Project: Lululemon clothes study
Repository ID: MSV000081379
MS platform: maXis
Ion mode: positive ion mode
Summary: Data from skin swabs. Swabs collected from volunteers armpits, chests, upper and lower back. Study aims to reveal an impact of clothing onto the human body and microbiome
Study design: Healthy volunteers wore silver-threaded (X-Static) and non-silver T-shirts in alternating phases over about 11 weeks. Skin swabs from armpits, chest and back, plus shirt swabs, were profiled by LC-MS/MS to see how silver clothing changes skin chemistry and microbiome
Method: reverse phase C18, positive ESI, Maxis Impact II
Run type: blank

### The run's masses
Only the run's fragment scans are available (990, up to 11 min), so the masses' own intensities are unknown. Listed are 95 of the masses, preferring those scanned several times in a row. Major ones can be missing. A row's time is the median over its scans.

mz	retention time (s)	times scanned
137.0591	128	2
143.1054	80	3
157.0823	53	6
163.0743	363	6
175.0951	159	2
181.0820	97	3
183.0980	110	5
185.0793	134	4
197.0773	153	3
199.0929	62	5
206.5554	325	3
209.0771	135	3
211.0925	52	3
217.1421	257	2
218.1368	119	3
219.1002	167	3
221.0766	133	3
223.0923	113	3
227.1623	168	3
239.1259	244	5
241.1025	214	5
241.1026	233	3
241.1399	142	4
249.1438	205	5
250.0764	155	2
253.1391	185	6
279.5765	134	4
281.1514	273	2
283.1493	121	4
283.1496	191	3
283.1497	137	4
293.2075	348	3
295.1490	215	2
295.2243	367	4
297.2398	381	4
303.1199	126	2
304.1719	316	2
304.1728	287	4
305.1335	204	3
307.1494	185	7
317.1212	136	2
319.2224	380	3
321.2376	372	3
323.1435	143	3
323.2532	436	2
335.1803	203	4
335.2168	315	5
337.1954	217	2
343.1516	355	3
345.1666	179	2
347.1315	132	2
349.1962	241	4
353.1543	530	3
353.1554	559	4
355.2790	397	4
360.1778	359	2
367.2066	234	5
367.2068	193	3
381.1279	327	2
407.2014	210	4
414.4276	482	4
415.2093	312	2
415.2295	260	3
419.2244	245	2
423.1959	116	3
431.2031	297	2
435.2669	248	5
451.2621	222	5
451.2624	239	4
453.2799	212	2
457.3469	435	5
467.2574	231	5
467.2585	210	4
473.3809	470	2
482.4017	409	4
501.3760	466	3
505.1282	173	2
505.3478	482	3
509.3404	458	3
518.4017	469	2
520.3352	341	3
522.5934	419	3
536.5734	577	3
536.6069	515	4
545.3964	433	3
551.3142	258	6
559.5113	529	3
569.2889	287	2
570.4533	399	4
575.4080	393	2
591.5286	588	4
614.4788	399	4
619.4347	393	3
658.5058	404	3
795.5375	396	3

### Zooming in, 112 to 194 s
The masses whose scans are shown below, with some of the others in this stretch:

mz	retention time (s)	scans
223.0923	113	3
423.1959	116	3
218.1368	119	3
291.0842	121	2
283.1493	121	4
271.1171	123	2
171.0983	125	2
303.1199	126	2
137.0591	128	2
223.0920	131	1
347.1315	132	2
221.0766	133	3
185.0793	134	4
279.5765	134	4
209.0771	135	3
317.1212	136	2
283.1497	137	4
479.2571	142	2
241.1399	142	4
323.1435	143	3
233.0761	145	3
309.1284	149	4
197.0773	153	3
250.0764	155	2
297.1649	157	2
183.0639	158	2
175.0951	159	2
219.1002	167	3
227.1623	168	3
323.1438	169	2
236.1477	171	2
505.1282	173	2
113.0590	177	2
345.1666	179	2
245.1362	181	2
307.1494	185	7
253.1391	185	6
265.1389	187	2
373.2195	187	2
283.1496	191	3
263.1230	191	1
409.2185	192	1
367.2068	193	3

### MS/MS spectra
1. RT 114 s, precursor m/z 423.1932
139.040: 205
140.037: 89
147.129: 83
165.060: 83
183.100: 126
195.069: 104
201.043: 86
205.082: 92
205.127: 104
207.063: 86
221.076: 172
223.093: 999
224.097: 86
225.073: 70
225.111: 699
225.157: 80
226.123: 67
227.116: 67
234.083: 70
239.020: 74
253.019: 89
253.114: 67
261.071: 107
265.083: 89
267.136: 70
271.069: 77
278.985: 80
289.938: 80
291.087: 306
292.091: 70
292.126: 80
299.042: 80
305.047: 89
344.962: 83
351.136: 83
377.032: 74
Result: Best ion formula, uncertain: C20H32NaO8+. This scan alone may not settle the call. (p = 0.83).
Annotated peaks: 139.040 C7H7O3+ | 205.082 C10H14NaO3+ | 207.063 C9H12NaO4+ | 223.093 C10H16NaO4+ | 261.071 C12H14NaO5+ | 267.136 C18H19O2+ | 291.087 C13H16NaO6+

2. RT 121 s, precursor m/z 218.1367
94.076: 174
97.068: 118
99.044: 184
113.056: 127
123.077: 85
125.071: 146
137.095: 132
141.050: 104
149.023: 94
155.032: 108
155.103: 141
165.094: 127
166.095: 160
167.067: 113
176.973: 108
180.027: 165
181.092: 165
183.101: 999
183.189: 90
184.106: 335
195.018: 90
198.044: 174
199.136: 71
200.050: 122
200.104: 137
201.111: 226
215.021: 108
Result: The ion is C10H20NO4+.

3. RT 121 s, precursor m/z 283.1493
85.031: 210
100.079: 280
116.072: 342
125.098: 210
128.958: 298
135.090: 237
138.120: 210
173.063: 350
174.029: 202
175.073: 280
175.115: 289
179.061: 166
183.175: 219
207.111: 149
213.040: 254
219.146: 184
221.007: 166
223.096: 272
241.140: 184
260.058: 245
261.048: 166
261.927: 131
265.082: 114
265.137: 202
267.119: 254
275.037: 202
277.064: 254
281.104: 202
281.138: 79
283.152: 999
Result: Losses from the precursor: H2O to 265.137, C2H2O to 241.140. By mass alone: 116.072 C5H10NO2+. No formula scored well. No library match.

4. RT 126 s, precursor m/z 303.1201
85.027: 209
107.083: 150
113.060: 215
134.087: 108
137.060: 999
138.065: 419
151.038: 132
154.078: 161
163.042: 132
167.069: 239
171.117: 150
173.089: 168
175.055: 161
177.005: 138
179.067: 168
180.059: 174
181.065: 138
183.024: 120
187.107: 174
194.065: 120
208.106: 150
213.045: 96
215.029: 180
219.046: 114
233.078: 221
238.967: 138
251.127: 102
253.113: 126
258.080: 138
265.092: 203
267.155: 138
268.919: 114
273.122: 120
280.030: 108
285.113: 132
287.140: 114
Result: The ion is C17H19O5+. This scan alone may not settle the call. Some main peaks are unassigned, so the spectrum may be mixed.

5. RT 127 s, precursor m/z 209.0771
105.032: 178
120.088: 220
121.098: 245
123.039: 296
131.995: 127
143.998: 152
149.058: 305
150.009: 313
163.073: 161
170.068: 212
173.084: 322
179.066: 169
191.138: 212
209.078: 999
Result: Best ion formula, uncertain: C9H14NaO4+. This ion alone may not settle the call.

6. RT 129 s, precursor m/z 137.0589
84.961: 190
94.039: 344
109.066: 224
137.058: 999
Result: Best ion formula, uncertain: C8H9O2+.

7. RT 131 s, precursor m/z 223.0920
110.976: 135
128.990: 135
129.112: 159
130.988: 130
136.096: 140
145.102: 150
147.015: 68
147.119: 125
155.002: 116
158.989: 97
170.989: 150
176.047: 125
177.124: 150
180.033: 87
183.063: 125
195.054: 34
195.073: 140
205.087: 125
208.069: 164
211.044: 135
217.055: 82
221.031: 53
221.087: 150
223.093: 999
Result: By mass alone: 136.096 C5H14NO3+, 129.112 C5H13N4+. No formula scored well. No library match.

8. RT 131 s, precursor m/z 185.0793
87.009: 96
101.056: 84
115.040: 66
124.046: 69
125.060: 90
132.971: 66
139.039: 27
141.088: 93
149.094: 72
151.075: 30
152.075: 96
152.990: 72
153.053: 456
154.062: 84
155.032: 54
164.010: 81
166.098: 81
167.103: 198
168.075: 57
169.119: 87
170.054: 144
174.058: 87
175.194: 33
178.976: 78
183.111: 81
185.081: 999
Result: The ion is C9H13O4+. This scan alone may not settle the call.

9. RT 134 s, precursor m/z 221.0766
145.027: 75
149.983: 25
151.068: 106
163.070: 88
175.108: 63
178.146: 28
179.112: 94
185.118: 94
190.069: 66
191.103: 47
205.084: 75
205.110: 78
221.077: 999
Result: The ion is C10H14NaO4+. This ion alone may not settle the call.

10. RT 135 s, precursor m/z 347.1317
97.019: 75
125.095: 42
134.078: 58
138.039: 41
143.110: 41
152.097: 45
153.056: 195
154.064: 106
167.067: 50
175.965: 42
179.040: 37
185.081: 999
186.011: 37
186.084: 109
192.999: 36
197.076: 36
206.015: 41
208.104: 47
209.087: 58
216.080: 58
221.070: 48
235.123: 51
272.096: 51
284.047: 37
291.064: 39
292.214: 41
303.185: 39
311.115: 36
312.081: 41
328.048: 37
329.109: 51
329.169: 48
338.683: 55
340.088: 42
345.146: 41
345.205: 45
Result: Likely formula C15H22O9 ([M+H]+, ion C15H23O9+). (p = 0.81). Likely class: Organooxygen compounds.
Annotated peaks: 125.095 C8H13O+ | 153.056 C8H9O3+ | 185.081 C9H13O4+

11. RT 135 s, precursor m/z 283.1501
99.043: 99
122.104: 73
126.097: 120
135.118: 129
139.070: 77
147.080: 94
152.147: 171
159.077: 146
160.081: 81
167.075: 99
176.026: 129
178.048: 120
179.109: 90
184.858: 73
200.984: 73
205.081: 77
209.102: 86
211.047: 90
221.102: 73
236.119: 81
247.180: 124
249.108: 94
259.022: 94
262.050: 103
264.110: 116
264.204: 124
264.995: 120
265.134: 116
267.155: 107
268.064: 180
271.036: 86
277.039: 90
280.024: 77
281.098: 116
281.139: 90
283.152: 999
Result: Best ion formula, uncertain: C15H23O5+. This scan alone may not settle the call. Some main peaks are unassigned, so the spectrum may be mixed.

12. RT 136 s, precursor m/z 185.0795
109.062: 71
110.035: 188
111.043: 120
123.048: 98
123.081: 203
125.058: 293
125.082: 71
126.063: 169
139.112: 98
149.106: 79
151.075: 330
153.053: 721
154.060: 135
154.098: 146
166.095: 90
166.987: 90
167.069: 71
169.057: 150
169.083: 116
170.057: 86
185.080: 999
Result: [M+H]+ of C9H12O4; a weak lead is 3,4,5-Trimethoxyphenol, COc1cc(O)cc(OC)c1OC or something close to it. (p = 0.57). Likely class: Phenols. This scan alone may not settle the call.
Possible structures for C9H12O4 [M+H]+ (probability): 3,4,5-Trimethoxyphenol, COc1cc(O)cc(OC)c1OC: 39% | 2,3,5-trimethoxyphenol, COc1cc(O)c(OC)c(OC)c1: 6% | 2,4,5-trimethoxyphenol, COc1cc(OC)c(OC)cc1O: 4% | none of these: 51%
Annotated peaks: 111.043 C6H7O2+ (C3H6O2 lost) | 123.081 C8H11O+ (CH2O3 lost) | 125.058 C7H9O2+ (C2H4O2 lost) | 153.053 C8H9O3+ (CH4O lost) | 167.069 C9H11O3+ (H2O lost) | 185.080 precursor

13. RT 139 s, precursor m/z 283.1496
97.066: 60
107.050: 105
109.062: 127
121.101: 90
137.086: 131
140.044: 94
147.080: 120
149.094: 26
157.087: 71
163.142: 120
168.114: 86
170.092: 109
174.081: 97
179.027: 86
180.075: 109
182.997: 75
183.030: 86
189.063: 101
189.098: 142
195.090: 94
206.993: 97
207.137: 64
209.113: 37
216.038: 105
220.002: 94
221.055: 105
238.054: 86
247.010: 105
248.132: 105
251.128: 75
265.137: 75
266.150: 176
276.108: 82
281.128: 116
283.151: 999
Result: Losses from the precursor: H2O to 265.137. By mass alone: 140.044 C5H6N3O2+. No formula scored well. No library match.

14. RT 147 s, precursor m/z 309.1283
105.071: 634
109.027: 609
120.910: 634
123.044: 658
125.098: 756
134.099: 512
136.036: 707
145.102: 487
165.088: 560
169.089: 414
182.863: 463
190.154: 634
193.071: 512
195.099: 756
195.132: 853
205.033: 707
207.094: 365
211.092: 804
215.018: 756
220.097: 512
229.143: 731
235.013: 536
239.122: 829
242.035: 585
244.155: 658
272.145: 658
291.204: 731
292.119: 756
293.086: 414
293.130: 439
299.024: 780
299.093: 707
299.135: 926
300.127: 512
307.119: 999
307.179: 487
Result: By mass alone: 125.098 C8H13O+. No formula scored well. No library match.

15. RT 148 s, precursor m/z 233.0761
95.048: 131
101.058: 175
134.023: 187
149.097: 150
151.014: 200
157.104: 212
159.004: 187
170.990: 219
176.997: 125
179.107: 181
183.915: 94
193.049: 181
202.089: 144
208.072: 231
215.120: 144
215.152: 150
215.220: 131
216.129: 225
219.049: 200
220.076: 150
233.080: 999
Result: Best ion formula, uncertain: C11H14NaO4+. This ion alone may not settle the call.

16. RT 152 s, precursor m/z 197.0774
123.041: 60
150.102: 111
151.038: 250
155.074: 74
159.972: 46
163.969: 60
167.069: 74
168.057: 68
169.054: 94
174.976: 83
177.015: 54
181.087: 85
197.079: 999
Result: Best ion formula, uncertain: C8H14NaO4+. This scan alone may not settle the call.

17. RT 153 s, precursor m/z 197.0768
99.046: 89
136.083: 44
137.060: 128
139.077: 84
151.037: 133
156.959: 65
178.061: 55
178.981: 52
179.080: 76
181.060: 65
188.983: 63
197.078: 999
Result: Best ion formula, uncertain: C8H14NaO4+. This scan alone may not settle the call.

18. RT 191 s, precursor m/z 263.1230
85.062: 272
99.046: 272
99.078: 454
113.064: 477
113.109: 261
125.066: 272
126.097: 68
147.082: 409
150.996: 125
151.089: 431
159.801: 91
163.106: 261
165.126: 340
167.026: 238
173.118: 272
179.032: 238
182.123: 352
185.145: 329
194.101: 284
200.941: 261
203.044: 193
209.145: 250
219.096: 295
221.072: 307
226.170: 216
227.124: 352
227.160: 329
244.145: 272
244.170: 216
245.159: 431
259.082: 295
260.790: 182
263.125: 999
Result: By mass alone: 113.109 C6H13N2+, 99.046 C5H7O2+. No formula scored well. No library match.

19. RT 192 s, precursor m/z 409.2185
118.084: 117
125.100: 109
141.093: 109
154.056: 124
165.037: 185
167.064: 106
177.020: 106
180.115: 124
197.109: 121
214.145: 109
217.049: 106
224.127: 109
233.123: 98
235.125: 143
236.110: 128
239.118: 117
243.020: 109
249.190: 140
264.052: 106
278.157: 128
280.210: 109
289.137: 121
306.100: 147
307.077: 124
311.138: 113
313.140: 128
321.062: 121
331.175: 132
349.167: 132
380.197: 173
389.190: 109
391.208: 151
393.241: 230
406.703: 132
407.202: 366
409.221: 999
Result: Losses from the precursor: H2O to 391.208, C6H6 to 331.175. No formula scored well. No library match.

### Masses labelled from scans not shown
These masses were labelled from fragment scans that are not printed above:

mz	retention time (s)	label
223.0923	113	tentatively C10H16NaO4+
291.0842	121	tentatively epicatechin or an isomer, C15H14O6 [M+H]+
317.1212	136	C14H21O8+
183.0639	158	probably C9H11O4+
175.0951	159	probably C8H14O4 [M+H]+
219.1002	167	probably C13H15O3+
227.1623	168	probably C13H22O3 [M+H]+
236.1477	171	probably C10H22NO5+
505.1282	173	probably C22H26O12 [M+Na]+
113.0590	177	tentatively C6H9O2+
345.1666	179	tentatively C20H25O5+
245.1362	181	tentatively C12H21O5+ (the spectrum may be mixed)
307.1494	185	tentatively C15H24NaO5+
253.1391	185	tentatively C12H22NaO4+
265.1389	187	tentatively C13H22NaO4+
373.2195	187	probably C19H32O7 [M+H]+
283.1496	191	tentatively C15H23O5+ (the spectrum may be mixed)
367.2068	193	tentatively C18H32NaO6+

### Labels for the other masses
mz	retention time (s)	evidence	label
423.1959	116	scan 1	tentatively C20H32NaO8+
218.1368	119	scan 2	probably C10H20NO4+
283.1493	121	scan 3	unknown
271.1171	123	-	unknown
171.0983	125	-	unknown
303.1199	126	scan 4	probably C17H19O5+ (the spectrum may be mixed)
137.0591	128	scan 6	tentatively C8H9O2+
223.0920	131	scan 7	unknown
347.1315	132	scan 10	probably C15H22O9 [M+H]+
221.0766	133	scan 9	probably C10H14NaO4+
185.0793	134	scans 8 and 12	tentatively 3,4,5-Trimethoxyphenol or an isomer, C9H12O4 [M+H]+
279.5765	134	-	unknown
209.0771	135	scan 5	tentatively C9H14NaO4+
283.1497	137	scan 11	tentatively C15H23O5+ (the spectrum may be mixed)
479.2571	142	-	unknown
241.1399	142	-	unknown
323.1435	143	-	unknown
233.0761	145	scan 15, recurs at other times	tentatively C11H14NaO4+ (perhaps background, or a peak's tail)
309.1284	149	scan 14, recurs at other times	unknown (perhaps background, or a peak's tail)
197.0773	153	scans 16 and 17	tentatively C8H14NaO4+
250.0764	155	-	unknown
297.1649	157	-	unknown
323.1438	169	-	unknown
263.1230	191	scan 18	unknown
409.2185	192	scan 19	unknown